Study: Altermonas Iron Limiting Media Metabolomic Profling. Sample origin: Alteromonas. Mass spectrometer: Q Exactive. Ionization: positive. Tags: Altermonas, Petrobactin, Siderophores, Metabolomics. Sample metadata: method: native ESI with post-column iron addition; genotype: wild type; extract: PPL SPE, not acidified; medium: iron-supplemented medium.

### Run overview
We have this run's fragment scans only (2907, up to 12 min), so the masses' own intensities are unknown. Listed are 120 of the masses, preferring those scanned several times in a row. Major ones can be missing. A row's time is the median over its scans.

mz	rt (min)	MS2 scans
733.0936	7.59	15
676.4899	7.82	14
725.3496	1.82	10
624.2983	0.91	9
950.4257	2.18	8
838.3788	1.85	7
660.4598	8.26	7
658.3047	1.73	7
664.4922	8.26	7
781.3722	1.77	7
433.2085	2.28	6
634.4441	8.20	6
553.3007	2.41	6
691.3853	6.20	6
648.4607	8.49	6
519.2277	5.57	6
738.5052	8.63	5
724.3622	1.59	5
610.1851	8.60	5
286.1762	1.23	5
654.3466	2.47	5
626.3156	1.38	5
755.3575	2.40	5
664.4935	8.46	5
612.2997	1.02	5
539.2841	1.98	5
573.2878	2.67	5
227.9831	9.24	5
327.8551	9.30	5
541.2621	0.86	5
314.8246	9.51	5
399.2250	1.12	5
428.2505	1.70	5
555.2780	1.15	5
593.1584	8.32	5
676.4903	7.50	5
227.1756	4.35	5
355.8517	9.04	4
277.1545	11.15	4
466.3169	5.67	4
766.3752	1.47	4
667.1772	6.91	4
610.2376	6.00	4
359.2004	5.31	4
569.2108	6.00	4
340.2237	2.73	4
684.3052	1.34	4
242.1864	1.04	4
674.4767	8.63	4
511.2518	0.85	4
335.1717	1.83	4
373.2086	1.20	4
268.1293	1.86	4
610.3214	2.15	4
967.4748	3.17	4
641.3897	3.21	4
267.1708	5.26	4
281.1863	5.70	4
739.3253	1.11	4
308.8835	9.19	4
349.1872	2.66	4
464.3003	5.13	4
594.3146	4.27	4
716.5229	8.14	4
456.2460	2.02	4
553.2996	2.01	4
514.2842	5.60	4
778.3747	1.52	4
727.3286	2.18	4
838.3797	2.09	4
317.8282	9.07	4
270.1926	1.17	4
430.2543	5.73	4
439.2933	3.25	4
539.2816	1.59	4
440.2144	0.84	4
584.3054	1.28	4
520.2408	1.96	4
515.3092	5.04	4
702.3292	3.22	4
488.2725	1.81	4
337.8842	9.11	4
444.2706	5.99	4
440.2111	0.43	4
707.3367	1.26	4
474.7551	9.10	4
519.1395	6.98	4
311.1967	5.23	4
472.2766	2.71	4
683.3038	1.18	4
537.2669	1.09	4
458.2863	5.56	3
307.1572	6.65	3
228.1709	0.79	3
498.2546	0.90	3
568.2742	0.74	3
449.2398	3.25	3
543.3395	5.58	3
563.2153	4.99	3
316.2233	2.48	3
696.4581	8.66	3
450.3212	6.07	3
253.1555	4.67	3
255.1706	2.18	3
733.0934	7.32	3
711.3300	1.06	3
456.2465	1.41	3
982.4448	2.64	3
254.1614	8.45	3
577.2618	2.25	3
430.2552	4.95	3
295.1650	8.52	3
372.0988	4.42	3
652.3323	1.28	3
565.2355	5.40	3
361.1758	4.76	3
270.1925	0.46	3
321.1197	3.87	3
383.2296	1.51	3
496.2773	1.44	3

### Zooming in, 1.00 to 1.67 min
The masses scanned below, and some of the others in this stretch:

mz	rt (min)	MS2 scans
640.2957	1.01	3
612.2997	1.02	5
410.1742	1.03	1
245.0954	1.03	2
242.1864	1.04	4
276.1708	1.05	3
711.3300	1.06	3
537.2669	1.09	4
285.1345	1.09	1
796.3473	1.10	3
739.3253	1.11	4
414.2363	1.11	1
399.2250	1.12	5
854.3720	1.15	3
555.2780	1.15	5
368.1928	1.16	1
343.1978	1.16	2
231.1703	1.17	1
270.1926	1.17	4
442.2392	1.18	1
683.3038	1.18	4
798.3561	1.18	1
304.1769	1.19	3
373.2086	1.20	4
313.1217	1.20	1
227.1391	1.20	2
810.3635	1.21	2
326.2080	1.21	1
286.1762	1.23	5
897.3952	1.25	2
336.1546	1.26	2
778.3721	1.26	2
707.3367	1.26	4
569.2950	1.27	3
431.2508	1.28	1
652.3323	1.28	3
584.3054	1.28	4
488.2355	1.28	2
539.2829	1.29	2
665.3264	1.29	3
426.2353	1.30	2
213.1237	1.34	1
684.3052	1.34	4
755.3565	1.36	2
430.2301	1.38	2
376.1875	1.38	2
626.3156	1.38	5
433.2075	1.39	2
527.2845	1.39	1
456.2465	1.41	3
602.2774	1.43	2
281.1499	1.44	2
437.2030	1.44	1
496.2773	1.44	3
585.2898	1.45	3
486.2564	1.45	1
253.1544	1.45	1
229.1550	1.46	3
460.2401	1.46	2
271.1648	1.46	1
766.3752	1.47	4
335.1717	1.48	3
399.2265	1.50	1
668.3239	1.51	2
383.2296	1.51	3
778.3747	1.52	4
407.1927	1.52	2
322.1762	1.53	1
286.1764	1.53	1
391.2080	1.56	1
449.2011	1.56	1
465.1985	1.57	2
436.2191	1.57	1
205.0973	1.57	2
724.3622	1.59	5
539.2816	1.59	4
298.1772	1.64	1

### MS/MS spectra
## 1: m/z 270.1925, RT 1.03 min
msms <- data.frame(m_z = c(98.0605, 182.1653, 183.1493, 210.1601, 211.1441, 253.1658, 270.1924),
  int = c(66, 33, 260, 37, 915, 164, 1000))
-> [M+H]+ of C12H23N5O2; a weak lead is cyclo(L-Leu-Arg), CC(C)CC1NC(=O)C(CCCNC(=N)N)NC1=O or something close to it. Class: Carboxylic acids and derivatives.
Chance of each structure for C12H23N5O2 [M+H]+:
  cyclo(L-Leu-Arg), CC(C)CC1NC(=O)C(CCCNC(=N)N)NC1=O, p=36%
  CCC(C)C1NC(=O)C(CCCNC(=N)N)NC1=O (in silico), p=8%
  something else, p=56%
Annotated peaks:
  270.1924: precursor
  253.1658: C12H21N4O2+ loss of NH3
  211.1441: C11H19N2O2+ loss of CH5N3
  210.1601: C11H20N3O+ loss of CH4N2O
  183.1493: C10H19N2O+ loss of C2H5N3O
  98.0605: C5H8NO+

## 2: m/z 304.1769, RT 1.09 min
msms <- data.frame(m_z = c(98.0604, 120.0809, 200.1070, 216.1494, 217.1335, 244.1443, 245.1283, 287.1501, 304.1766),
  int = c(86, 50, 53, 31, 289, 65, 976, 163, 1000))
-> [M+H]+ of C15H21N5O2; a weak lead is N=C(N)NCCCC1NC(=O)C(Cc2ccccc2)NC1=O or something close to it. Class: Carboxylic acids and derivatives.
Annotated peaks:
  304.1766: precursor
  287.1501: C15H19N4O2+ loss of NH3
  245.1283: C14H17N2O2+ loss of CH5N3
  244.1443: C14H18N3O+ loss of CH4N2O
  217.1335: C13H17N2O+ loss of C2H5N3O
  200.1070: C13H14NO+
  120.0809: C8H10N+
  98.0604: C5H8NO+

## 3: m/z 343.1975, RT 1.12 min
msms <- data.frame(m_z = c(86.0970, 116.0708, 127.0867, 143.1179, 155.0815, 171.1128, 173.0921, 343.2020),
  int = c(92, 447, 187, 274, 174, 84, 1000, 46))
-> Ion C15H27N4O5+, likely [M+H]+ of C15H26N4O5; structure open. Class: Polypeptides.
Annotated peaks:
  343.2020: precursor
  173.0921: C7H13N2O3+
  171.1128: C8H15N2O2+
  155.0815: C7H11N2O2+
  143.1179: C7H15N2O+
  127.0867: C6H11N2O+
  116.0708: C5H10NO2+
  86.0970: C5H12N+

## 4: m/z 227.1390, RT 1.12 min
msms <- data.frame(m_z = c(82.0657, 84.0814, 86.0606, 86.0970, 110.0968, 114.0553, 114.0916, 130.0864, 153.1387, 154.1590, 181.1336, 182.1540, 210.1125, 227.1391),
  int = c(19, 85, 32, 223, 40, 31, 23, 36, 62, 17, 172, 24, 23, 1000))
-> Ion formula C11H19N2O3+; adduct and structure open.
Annotated peaks:
  227.1391: precursor
  210.1125: C11H16NO3+ loss of NH3
  181.1336: C10H17N2O+ loss of CH2O2
  153.1387: C9H17N2+ loss of C2H2O3
  130.0864: C6H12NO2+ loss of C5H7NO
  114.0916: C6H12NO+
  114.0553: C5H8NO2+
  110.0968: C7H12N+
  86.0970: C5H12N+
  86.0606: C4H8NO+
  84.0814: C5H10N+
  82.0657: C5H8N+

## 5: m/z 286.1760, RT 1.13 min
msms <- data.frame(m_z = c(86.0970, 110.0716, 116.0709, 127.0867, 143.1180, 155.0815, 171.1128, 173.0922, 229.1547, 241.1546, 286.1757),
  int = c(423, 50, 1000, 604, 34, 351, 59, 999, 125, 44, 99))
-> Ion C13H24N3O4+, likely [M+H]+ of C13H23N3O4; structure open.
Chance of each structure for C13H23N3O4 [M+H]+:
  CC(C)CC(N)C(=O)NCC(=O)N1CCCC1C(=O)O, p=21%
  Gly-Leu-Pro, CC(C)CC(NC(=O)CN)C(=O)N1CCCC1C(=O)O, p=12%
  Ile-Gly-Pro, CCC(C)C(N)C(=O)NCC(=O)N1CCCC1C(=O)O, p=5%
  something else, p=62%
Annotated peaks:
  286.1757: precursor
  241.1546: C12H21N2O3+ loss of CH3NO
  229.1547: C11H21N2O3+ loss of C2H3NO
  173.0922: C7H13N2O3+
  171.1128: C8H15N2O2+
  155.0815: C7H11N2O2+
  127.0867: C6H11N2O+
  116.0709: C5H10NO2+
  110.0716: C5H8N3+
  86.0970: C5H12N+

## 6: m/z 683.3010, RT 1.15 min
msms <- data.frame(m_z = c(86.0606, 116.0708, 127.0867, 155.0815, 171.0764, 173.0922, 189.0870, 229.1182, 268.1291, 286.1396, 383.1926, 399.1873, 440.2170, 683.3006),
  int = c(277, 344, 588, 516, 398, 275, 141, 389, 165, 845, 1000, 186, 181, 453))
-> Small ions: 173.0922 C7H13N2O3+, 171.0764 C7H11N2O3+, 127.0867 C6H11N2O+, 116.0708 C5H10NO2+, 86.0606 C4H8NO+.

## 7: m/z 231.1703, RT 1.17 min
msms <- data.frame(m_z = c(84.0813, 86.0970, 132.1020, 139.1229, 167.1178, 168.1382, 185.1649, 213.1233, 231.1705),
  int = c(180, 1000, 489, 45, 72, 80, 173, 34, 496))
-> Ion C11H23N2O3+, likely [M+H]+ of C11H22N2O3; structure open. Class: Carboxylic acids and derivatives.
Chance of each structure for C11H22N2O3 [M+H]+:
  Valylleucine, CC(C)CC(NC(=O)C(N)C(C)C)C(=O)O, p=25%
  ValylIsoleucine, CCC(C)C(NC(=O)C(N)C(C)C)C(=O)O, p=11%
  Leucylvaline, CC(C)CC(N)C(=O)NC(C(=O)O)C(C)C, p=4%
  something else, p=60%
Annotated peaks:
  231.1705: precursor
  185.1649: C10H21N2O+ loss of CH2O2
  168.1382: C10H18NO+ loss of CH5NO2
  167.1178: C9H15N2O+
  139.1229: C8H15N2+ loss of C3H8O3
  132.1020: C6H14NO2+ loss of C5H9NO
  86.0970: C5H12N+
  84.0813: C5H10N+

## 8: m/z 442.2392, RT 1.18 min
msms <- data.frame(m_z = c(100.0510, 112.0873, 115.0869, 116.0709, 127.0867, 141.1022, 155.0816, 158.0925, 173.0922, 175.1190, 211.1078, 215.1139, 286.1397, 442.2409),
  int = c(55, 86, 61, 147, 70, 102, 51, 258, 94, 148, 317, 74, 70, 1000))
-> Small ions: 173.0922 C7H13N2O3+, 158.0925 C6H12N3O2+, 155.0816 C7H11N2O2+, 127.0867 C6H11N2O+, 116.0709 C5H10NO2+, 115.0869 C5H11N2O+.

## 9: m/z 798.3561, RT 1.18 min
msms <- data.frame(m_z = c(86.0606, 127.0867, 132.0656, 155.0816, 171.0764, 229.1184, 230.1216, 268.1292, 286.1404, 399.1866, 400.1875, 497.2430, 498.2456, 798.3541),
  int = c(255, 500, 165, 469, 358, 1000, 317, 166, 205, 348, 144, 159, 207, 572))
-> Small ions: 171.0764 C7H11N2O3+, 155.0816 C7H11N2O2+, 132.0656 C5H10NO3+, 127.0867 C6H11N2O+, 86.0606 C4H8NO+.

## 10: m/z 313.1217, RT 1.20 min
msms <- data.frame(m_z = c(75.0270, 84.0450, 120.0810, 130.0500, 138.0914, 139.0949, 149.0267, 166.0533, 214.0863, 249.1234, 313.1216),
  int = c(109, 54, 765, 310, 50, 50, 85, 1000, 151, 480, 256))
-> [M+H]+ of C14H20N2O4S; a weak lead is CS(=O)CCC(NC(=O)C(N)Cc1ccccc1)C(=O)O or something close to it. Class: Carboxylic acids and derivatives.
Annotated peaks:
  313.1216: precursor
  249.1234: C13H17N2O3+ loss of CH4OS
  214.0863: C13H12NO2+
  166.0533: C5H12NO3S+
  149.0267: C5H9O3S+
  138.0914: C8H12NO+
  130.0500: C5H8NO3+
  120.0810: C8H10N+
  84.0450: C4H6NO+
  75.0270: C3H7S+

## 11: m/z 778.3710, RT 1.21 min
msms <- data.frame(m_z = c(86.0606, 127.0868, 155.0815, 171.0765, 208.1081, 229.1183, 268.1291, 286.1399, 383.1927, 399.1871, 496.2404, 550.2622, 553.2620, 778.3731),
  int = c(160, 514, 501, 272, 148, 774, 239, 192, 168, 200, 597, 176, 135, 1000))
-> Ion C34H52N9O12+, likely [M+H]+ of C34H51N9O12; structure open.
Annotated peaks:
  778.3731: precursor
  268.1291: C12H18N3O4+
  229.1183: C10H17N2O4+
  208.1081: C10H14N3O2+
  171.0765: C7H11N2O3+
  155.0815: C7H11N2O2+
  127.0868: C6H11N2O+
  86.0606: C4H8NO+

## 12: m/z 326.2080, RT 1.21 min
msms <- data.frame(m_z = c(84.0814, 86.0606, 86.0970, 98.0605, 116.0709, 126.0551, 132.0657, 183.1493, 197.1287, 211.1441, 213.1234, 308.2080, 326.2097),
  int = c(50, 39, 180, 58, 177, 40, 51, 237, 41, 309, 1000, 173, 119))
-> [M+H]+ of C16H27N3O4; a weak lead is Ile-Pro-Pro, CCC(C)C(N)C(=O)N1CCCC1C(=O)N1CCCC1C(=O)O or something close to it. Class: Polypeptides.
Chance of each structure for C16H27N3O4 [M+H]+:
  Ile-Pro-Pro, CCC(C)C(N)C(=O)N1CCCC1C(=O)N1CCCC1C(=O)O, p=24%
  Leu-Pro-Pro, CC(C)CC(N)C(=O)N1CCCC1C(=O)N1CCCC1C(=O)O, p=22%
  something else, p=54%
Annotated peaks:
  326.2097: precursor
  213.1234: C10H17N2O3+
  211.1441: C11H19N2O2+
  197.1287: C10H17N2O2+
  183.1493: C10H19N2O+
  132.0657: C5H10NO3+
  116.0709: C5H10NO2+
  98.0605: C5H8NO+
  86.0970: C5H12N+
  84.0814: C5H10N+

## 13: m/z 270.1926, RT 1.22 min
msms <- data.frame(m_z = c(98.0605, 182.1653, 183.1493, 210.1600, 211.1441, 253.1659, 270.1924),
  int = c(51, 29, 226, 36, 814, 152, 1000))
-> [M+H]+ of C12H23N5O2; a weak lead is cyclo(L-Leu-Arg), CC(C)CC1NC(=O)C(CCCNC(=N)N)NC1=O or something close to it. Class: Carboxylic acids and derivatives.
Chance of each structure for C12H23N5O2 [M+H]+:
  cyclo(L-Leu-Arg), CC(C)CC1NC(=O)C(CCCNC(=N)N)NC1=O, p=36%
  CCC(C)C1NC(=O)C(CCCNC(=N)N)NC1=O (in silico), p=8%
  something else, p=56%
Annotated peaks:
  270.1924: precursor
  253.1659: C12H21N4O2+ loss of NH3
  211.1441: C11H19N2O2+ loss of CH5N3
  210.1600: C11H20N3O+ loss of CH4N2O
  183.1493: C10H19N2O+ loss of C2H5N3O
  98.0605: C5H8NO+

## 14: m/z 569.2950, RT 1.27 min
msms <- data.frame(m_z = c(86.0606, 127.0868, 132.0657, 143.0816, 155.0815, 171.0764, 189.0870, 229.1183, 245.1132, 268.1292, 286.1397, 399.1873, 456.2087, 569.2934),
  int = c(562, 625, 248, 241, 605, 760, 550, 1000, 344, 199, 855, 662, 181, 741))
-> Ion C25H41N6O9+, likely [M+H]+ of C25H40N6O9; structure open.
Chance of each structure for C25H40N6O9 [M+H]+:
  CC(C)CC(NC(=O)CN)C(=O)N1CC(O)CC1C(=O)NCC(=O)N1CCCC1C(=O)N1CC(O)CC1C(=O)O (in silico), p=8%
  CCC(C)C(NC(=O)CN)C(=O)N1CC(O)CC1C(=O)NCC(=O)N1CCCC1C(=O)N1CC(O)CC1C(=O)O (in silico), p=3%
  something else, p=89%
Annotated peaks:
  569.2934: precursor
  456.2087: C19H30N5O8+
  399.1873: C17H27N4O7+
  286.1397: C12H20N3O5+
  268.1292: C12H18N3O4+
  245.1132: C10H17N2O5+
  229.1183: C10H17N2O4+
  189.0870: C7H13N2O4+
  171.0764: C7H11N2O3+
  155.0815: C7H11N2O2+
  143.0816: C6H11N2O2+
  132.0657: C5H10NO3+
  127.0868: C6H11N2O+
  86.0606: C4H8NO+

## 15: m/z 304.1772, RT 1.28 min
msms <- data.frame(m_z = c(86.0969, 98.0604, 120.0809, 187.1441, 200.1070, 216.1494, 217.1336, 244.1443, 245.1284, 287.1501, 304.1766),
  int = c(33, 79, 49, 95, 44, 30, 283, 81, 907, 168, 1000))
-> [M+H]+ of C15H21N5O2; a weak lead is N=C(N)NCCCC1NC(=O)C(Cc2ccccc2)NC1=O or something close to it. Class: Carboxylic acids and derivatives.
Annotated peaks:
  304.1766: precursor
  287.1501: C15H19N4O2+ loss of NH3
  245.1284: C14H17N2O2+ loss of CH5N3
  244.1443: C14H18N3O+ loss of CH4N2O
  217.1336: C13H17N2O+ loss of C2H5N3O
  200.1070: C13H14NO+
  187.1441: C9H19N2O2+
  120.0809: C8H10N+
  98.0604: C5H8NO+

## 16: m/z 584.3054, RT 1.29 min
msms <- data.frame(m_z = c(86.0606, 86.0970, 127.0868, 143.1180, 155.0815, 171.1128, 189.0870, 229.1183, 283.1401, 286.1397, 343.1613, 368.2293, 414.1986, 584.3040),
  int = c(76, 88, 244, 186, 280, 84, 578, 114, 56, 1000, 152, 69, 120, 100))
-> Best ion formula, uncertain: C25H42N7O9+.
Annotated peaks:
  584.3040: precursor
  414.1986: C17H28N5O7+
  343.1613: C14H23N4O6+
  286.1397: C12H20N3O5+
  229.1183: C10H17N2O4+
  189.0870: C7H13N2O4+
  171.1128: C8H15N2O2+
  155.0815: C7H11N2O2+
  143.1180: C7H15N2O+
  127.0868: C6H11N2O+
  86.0970: C5H12N+
  86.0606: C4H8NO+

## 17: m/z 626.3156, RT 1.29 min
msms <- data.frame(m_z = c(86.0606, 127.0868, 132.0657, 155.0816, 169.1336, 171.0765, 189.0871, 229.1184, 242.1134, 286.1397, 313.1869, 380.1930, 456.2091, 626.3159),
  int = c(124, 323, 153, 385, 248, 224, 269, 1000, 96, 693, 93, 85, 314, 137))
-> Ion C27H44N7O10+, likely [M+H]+ of C27H43N7O10; structure open.
Annotated peaks:
  626.3159: precursor
  456.2091: C19H30N5O8+
  286.1397: C12H20N3O5+
  242.1134: C10H16N3O4+
  229.1184: C10H17N2O4+
  189.0871: C7H13N2O4+
  171.0765: C7H11N2O3+
  169.1336: C9H17N2O+
  155.0816: C7H11N2O2+
  132.0657: C5H10NO3+
  127.0868: C6H11N2O+
  86.0606: C4H8NO+

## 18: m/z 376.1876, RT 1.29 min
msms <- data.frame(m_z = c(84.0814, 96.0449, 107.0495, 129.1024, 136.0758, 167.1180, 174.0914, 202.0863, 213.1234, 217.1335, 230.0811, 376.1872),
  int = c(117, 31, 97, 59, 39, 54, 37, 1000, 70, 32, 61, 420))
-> Best ion formula, uncertain: C19H26N3O5+.
Annotated peaks:
  376.1872: precursor
  230.0811: C13H12NO3+
  213.1234: C10H17N2O3+
  202.0863: C12H12NO2+
  167.1180: C9H15N2O+
  129.1024: C6H13N2O+
  107.0495: C7H7O+
  84.0814: C5H10N+

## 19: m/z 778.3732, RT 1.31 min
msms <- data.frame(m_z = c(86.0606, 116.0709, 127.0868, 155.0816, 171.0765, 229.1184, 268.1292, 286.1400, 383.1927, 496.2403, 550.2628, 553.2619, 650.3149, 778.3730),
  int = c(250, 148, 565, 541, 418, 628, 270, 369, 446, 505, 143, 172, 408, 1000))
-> Ion C34H52N9O12+, likely [M+H]+ of C34H51N9O12; structure open.
Annotated peaks:
  778.3730: precursor
  553.2619: C24H37N6O9+
  268.1292: C12H18N3O4+
  229.1184: C10H17N2O4+
  171.0765: C7H11N2O3+
  155.0816: C7H11N2O2+
  127.0868: C6H11N2O+
  116.0709: C5H10NO2+
  86.0606: C4H8NO+

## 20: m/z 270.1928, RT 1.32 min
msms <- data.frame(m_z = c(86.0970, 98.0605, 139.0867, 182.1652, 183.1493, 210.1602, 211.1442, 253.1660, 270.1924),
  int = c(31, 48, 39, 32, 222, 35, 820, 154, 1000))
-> [M+H]+ of C12H23N5O2; a weak lead is cyclo(L-Leu-Arg), CC(C)CC1NC(=O)C(CCCNC(=N)N)NC1=O or something close to it. Class: Carboxylic acids and derivatives.
Chance of each structure for C12H23N5O2 [M+H]+:
  cyclo(L-Leu-Arg), CC(C)CC1NC(=O)C(CCCNC(=N)N)NC1=O, p=28%
  CCC(C)C1NC(=O)C(CCCNC(=N)N)NC1=O (in silico), p=8%
  something else, p=64%
Annotated peaks:
  270.1924: precursor
  253.1660: C12H21N4O2+ loss of NH3
  211.1442: C11H19N2O2+ loss of CH5N3
  210.1602: C11H20N3O+ loss of CH4N2O
  183.1493: C10H19N2O+ loss of C2H5N3O
  139.0867: C7H11N2O+
  98.0605: C5H8NO+

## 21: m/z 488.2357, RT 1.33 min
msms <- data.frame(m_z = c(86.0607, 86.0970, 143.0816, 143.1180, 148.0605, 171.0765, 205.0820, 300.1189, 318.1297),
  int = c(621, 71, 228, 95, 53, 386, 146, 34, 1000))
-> [M+H]+ of C20H33N5O9; a weak lead is CC(C)CC(NC(=O)CN)C(=O)N1CC(O)CC1C(=O)NCC(=O)NC(CCC(=O)O)C(=O)O or something close to it. Class: Carboxylic acids and derivatives.
Chance of each structure for C20H33N5O9 [M+H]+:
  CC(C)CC(NC(=O)CN)C(=O)N1CC(O)CC1C(=O)NCC(=O)NC(CCC(=O)O)C(=O)O, p=41%
  CCC(C)C(NC(=O)CN)C(=O)N1CC(O)CC1C(=O)NCC(=O)NC(CCC(=O)O)C(=O)O (in silico), p=4%
  something else, p=55%
Annotated peaks:
  318.1297: C12H20N3O7+
  205.0820: C7H13N2O5+
  171.0765: C7H11N2O3+
  148.0605: C5H10NO4+
  143.1180: C7H15N2O+
  143.0816: C6H11N2O2+
  86.0970: C5H12N+
  86.0607: C4H8NO+

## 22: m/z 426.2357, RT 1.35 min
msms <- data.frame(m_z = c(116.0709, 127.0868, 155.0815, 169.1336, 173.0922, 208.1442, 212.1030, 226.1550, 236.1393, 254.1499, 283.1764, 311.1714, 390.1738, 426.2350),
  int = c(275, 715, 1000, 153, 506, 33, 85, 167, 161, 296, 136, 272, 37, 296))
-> [M+H]+ of C19H31N5O6; probably CC(C)C(NC(=O)C1CCCN1C(=O)CN)C(=O)NCC(=O)N1CCCC1C(=O)O or a near isomer. Class: Polypeptides.
Annotated peaks:
  426.2350: precursor
  311.1714: C14H23N4O4+
  283.1764: C13H23N4O3+
  254.1499: C12H20N3O3+
  236.1393: C12H18N3O2+
  226.1550: C11H20N3O2+
  212.1030: C9H14N3O3+
  173.0922: C7H13N2O3+
  169.1336: C9H17N2O+
  155.0815: C7H11N2O2+
  127.0868: C6H11N2O+
  116.0709: C5H10NO2+

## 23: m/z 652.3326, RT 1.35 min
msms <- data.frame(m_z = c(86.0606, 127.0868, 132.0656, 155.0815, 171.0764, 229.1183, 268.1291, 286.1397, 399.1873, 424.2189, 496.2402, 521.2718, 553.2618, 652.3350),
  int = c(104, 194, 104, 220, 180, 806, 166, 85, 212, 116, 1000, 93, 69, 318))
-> Ion C29H46N7O10+, likely [M+H]+ of C29H45N7O10; structure open.
Annotated peaks:
  652.3350: precursor
  553.2618: C24H37N6O9+ loss of C5H9NO
  521.2718: C24H37N6O7+
  496.2402: C22H34N5O8+
  399.1873: C17H27N4O7+
  286.1397: C12H20N3O5+
  268.1291: C12H18N3O4+
  229.1183: C10H17N2O4+
  171.0764: C7H11N2O3+
  155.0815: C7H11N2O2+
  132.0656: C5H10NO3+
  127.0868: C6H11N2O+
  86.0606: C4H8NO+

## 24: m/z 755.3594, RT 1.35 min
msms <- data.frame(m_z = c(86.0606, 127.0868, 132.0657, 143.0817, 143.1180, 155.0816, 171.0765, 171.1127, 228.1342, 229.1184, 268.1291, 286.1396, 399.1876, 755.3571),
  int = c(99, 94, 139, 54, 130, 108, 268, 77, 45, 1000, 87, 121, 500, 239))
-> Small ions: 171.0765 C7H11N2O3+, 155.0816 C7H11N2O2+, 143.1180 C7H15N2O+, 143.0817 C6H11N2O2+, 132.0657 C5H10NO3+, 127.0868 C6H11N2O+, 86.0606 C4H8NO+. Tentative formulas, best first: C28H59N4O17S+ 0.50; C31H55N4O17+ 0.50.

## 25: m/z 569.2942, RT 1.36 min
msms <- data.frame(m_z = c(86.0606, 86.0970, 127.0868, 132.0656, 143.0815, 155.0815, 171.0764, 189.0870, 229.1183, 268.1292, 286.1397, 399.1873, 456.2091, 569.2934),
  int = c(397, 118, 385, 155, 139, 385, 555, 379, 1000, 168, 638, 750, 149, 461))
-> Ion C25H41N6O9+, likely [M+H]+ of C25H40N6O9; structure open.
Chance of each structure for C25H40N6O9 [M+H]+:
  CC(C)CC(NC(=O)CN)C(=O)N1CC(O)CC1C(=O)NCC(=O)N1CCCC1C(=O)N1CC(O)CC1C(=O)O (in silico), p=8%
  CCC(C)C(NC(=O)CN)C(=O)N1CC(O)CC1C(=O)NCC(=O)N1CCCC1C(=O)N1CC(O)CC1C(=O)O (in silico), p=3%
  something else, p=89%
Annotated peaks:
  569.2934: precursor
  456.2091: C19H30N5O8+
  399.1873: C17H27N4O7+
  286.1397: C12H20N3O5+
  268.1292: C12H18N3O4+
  229.1183: C10H17N2O4+
  189.0870: C7H13N2O4+
  171.0764: C7H11N2O3+
  155.0815: C7H11N2O2+
  143.0815: C6H11N2O2+
  132.0656: C5H10NO3+
  127.0868: C6H11N2O+
  86.0970: C5H12N+
  86.0606: C4H8NO+

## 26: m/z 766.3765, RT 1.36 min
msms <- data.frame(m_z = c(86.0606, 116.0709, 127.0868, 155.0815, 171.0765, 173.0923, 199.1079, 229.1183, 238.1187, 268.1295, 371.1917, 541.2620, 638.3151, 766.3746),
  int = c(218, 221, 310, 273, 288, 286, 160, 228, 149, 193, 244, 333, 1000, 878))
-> Small ions: 173.0923 C7H13N2O3+, 171.0765 C7H11N2O3+, 127.0868 C6H11N2O+, 116.0709 C5H10NO2+, 86.0606 C4H8NO+.

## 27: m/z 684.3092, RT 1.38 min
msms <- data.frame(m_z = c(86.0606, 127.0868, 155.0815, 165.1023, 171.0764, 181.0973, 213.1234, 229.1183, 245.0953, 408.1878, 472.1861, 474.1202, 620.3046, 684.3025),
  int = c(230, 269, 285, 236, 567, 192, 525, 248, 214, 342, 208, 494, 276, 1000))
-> Small ions: 171.0764 C7H11N2O3+, 127.0868 C6H11N2O+, 86.0606 C4H8NO+.

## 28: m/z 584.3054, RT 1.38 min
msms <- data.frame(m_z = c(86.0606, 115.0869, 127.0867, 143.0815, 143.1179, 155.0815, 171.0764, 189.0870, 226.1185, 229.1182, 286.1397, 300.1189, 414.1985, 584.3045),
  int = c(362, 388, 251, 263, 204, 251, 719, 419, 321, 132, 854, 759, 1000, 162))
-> Best ion formula, uncertain: C25H42N7O9+.
Annotated peaks:
  584.3045: precursor
  414.1985: C17H28N5O7+
  300.1189: C12H18N3O6+
  286.1397: C12H20N3O5+
  229.1182: C10H17N2O4+
  226.1185: C10H16N3O3+
  189.0870: C7H13N2O4+
  171.0764: C7H11N2O3+
  155.0815: C7H11N2O2+
  143.1179: C7H15N2O+
  143.0815: C6H11N2O2+
  127.0867: C6H11N2O+
  115.0869: C5H11N2O+
  86.0606: C4H8NO+

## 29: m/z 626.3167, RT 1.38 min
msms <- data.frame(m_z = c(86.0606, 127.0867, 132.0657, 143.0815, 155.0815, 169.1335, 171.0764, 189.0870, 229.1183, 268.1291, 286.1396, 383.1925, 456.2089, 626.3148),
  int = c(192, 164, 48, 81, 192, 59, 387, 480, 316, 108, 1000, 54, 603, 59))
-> Ion C27H44N7O10+, likely [M+H]+ of C27H43N7O10; structure open.
Annotated peaks:
  626.3148: precursor
  456.2089: C19H30N5O8+
  286.1396: C12H20N3O5+
  268.1291: C12H18N3O4+
  229.1183: C10H17N2O4+
  189.0870: C7H13N2O4+
  171.0764: C7H11N2O3+
  169.1335: C9H17N2O+
  155.0815: C7H11N2O2+
  143.0815: C6H11N2O2+
  132.0657: C5H10NO3+
  127.0867: C6H11N2O+
  86.0606: C4H8NO+

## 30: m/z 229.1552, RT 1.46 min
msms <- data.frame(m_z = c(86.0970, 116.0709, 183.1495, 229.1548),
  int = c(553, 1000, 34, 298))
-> [M+H]+ of C11H20N2O3; a weak lead is H-Ile-Pro-OH, CCC(C)C(N)C(=O)N1CCCC1C(=O)O or something close to it. Class: Carboxylic acids and derivatives.
Chance of each structure for C11H20N2O3 [M+H]+:
  H-Ile-Pro-OH, CCC(C)C(N)C(=O)N1CCCC1C(=O)O, p=18%
  Leucylproline, CC(C)CC(N)C(=O)N1CCCC1C(=O)O, p=14%
  something else, p=68%
Annotated peaks:
  229.1548: precursor
  116.0709: C5H10NO2+
  86.0970: C5H12N+

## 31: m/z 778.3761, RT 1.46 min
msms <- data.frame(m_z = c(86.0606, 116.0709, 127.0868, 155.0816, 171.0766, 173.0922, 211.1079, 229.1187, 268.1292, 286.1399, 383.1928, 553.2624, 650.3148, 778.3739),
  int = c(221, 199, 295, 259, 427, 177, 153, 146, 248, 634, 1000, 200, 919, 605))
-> Ion C34H52N9O12+, likely [M+H]+ of C34H51N9O12; structure open.
Annotated peaks:
  778.3739: precursor
  268.1292: C12H18N3O4+
  211.1079: C10H15N2O3+
  173.0922: C7H13N2O3+
  171.0766: C7H11N2O3+
  155.0816: C7H11N2O2+
  127.0868: C6H11N2O+
  116.0709: C5H10NO2+
  86.0606: C4H8NO+

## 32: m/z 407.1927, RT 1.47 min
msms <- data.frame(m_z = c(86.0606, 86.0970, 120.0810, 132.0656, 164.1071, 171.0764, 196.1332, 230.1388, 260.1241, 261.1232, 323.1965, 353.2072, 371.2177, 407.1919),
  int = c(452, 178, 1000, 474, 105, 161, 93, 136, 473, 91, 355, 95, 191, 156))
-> Ion C19H27N4O6+, likely [M+H]+ of C19H26N4O6; structure open. Class: Carboxylic acids and derivatives.
Annotated peaks:
  407.1919: precursor
  323.1965: C17H27N2O4+ loss of C2N2O2
  261.1232: C14H17N2O3+
  260.1241: C10H18N3O5+
  230.1388: C11H20NO4+
  196.1332: C11H18NO2+
  171.0764: C7H11N2O3+
  164.1071: C10H14NO+
  132.0656: C5H10NO3+
  120.0810: C8H10N+
  86.0970: C5H12N+
  86.0606: C4H8NO+

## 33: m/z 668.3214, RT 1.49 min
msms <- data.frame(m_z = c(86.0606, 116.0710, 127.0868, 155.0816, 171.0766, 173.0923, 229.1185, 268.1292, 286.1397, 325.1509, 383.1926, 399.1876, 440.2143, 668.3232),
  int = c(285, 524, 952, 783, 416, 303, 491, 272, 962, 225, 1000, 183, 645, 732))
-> Small ions: 173.0923 C7H13N2O3+, 171.0766 C7H11N2O3+, 155.0816 C7H11N2O2+, 127.0868 C6H11N2O+, 116.0710 C5H10NO2+, 86.0606 C4H8NO+.

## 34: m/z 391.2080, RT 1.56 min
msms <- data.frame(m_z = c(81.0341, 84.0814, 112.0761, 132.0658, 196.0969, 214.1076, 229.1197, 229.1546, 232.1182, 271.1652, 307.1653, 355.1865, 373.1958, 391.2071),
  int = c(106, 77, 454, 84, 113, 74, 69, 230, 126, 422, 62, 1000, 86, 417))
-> Ion C17H31N2O8+, likely [M+H]+ of C17H30N2O8; structure open.
Annotated peaks:
  391.2071: precursor
  373.1958: C17H29N2O7+ loss of H2O
  355.1865: C17H27N2O6+ loss of 2 H2O
  307.1653: C16H23N2O4+
  271.1652: C13H23N2O4+
  232.1182: C10H18NO5+
  229.1546: C11H21N2O3+
  229.1197: C10H17N2O4+
  214.1076: C10H16NO4+
  196.0969: C10H14NO3+
  132.0658: C5H10NO3+
  112.0761: C6H10NO+
  84.0814: C5H10N+
  81.0341: C5H5O+

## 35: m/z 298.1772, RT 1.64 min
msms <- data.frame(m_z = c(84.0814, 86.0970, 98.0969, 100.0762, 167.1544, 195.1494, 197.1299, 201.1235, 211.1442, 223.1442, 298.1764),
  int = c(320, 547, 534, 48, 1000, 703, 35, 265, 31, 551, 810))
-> Best ion formula, uncertain: C14H24N3O4+.
Annotated peaks:
  298.1764: precursor
  223.1442: C12H19N2O2+ loss of C2H5NO2
  201.1235: C9H17N2O3+ loss of C5H7NO
  195.1494: C11H19N2O+
  167.1544: C10H19N2+
  100.0762: C5H10NO+
  98.0969: C6H12N+
  86.0970: C5H12N+
  84.0814: C5H10N+

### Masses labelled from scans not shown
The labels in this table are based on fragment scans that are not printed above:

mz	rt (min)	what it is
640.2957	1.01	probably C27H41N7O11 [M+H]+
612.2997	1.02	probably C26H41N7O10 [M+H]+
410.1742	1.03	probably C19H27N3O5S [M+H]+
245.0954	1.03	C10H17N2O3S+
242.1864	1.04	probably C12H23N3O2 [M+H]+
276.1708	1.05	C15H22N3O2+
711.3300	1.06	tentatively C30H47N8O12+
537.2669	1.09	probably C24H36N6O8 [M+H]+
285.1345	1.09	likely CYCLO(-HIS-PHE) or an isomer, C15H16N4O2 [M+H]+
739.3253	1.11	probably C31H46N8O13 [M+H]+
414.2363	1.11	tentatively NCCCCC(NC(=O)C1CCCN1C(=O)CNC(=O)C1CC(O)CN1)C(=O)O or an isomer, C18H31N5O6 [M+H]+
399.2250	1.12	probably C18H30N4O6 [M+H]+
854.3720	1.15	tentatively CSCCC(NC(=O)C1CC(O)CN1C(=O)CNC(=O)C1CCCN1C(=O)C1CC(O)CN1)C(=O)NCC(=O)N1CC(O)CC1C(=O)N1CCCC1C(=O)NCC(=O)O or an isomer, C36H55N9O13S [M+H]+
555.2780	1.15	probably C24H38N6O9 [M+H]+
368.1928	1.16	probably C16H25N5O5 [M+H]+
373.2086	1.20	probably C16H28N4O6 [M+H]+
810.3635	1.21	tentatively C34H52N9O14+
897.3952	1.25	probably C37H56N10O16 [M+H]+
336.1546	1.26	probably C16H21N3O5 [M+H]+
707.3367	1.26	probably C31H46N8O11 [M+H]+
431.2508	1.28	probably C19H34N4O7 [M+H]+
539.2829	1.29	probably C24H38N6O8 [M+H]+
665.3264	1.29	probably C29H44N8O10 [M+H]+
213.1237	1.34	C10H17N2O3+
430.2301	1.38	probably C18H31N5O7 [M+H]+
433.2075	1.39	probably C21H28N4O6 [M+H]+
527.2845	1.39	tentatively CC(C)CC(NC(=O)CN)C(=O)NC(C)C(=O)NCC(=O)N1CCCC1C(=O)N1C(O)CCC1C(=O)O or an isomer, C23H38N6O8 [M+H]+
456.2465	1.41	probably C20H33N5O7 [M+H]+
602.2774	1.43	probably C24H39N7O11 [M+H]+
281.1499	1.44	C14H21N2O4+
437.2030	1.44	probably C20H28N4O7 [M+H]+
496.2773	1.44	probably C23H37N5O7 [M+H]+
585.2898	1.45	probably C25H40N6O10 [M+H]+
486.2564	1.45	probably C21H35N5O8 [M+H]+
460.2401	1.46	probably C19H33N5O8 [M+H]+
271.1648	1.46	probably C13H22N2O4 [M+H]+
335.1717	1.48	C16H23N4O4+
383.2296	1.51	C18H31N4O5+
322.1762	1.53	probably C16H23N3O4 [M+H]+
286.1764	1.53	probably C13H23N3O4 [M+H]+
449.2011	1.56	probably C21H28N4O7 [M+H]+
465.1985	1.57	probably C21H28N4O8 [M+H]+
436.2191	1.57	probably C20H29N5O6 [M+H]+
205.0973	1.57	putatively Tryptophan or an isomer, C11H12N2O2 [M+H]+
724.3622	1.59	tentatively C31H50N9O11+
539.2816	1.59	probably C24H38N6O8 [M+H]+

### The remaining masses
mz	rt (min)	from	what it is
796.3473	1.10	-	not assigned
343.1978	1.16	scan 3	probably C15H26N4O5 [M+H]+
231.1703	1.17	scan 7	probably C11H22N2O3 [M+H]+
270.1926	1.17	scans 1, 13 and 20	tentatively cyclo(L-Leu-Arg) or an isomer, C12H23N5O2 [M+H]+
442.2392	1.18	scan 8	not assigned
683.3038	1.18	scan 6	not assigned
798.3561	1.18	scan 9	not assigned
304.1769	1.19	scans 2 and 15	tentatively N=C(N)NCCCC1NC(=O)C(Cc2ccccc2)NC1=O or an isomer, C15H21N5O2 [M+H]+
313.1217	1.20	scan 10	tentatively CS(=O)CCC(NC(=O)C(N)Cc1ccccc1)C(=O)O or an isomer, C14H20N2O4S [M+H]+
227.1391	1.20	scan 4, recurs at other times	C11H19N2O3+ (perhaps background, or a peak's tail)
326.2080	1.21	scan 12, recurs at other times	tentatively Ile-Pro-Pro or an isomer, C16H27N3O4 [M+H]+ (perhaps background, or a peak's tail)
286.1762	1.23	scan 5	probably C13H23N3O4 [M+H]+
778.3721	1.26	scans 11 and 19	probably C34H51N9O12 [M+H]+
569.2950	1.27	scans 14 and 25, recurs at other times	probably C25H40N6O9 [M+H]+ (perhaps background, or a peak's tail)
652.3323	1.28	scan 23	probably C29H45N7O10 [M+H]+
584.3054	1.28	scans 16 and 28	tentatively C25H42N7O9+
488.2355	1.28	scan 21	tentatively CC(C)CC(NC(=O)CN)C(=O)N1CC(O)CC1C(=O)NCC(=O)NC(CCC(=O)O)C(=O)O or an isomer, C20H33N5O9 [M+H]+
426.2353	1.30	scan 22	likely CC(C)C(NC(=O)C1CCCN1C(=O)CN)C(=O)NCC(=O)N1CCCC1C(=O)O or an isomer, C19H31N5O6 [M+H]+
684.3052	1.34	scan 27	not assigned
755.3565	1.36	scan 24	not assigned
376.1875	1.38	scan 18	tentatively C19H26N3O5+
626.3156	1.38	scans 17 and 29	probably C27H43N7O10 [M+H]+
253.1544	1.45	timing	probably [M+H-H2O]+ of the molecule that gives 271.1648 (C13H22N2O4)
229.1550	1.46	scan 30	tentatively H-Ile-Pro-OH or an isomer, C11H20N2O3 [M+H]+
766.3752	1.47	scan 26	not assigned
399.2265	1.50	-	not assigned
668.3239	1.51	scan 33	not assigned
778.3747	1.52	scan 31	probably C34H51N9O12 [M+H]+
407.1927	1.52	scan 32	probably C19H26N4O6 [M+H]+
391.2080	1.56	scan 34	probably C17H30N2O8 [M+H]+
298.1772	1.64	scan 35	tentatively C14H24N3O4+

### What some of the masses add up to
- At 1.46 min, 2 masses probably come from one molecule, C13H22N2O4: 271.1648 [M+H]+ and 253.1544 [M+H-H2O]+.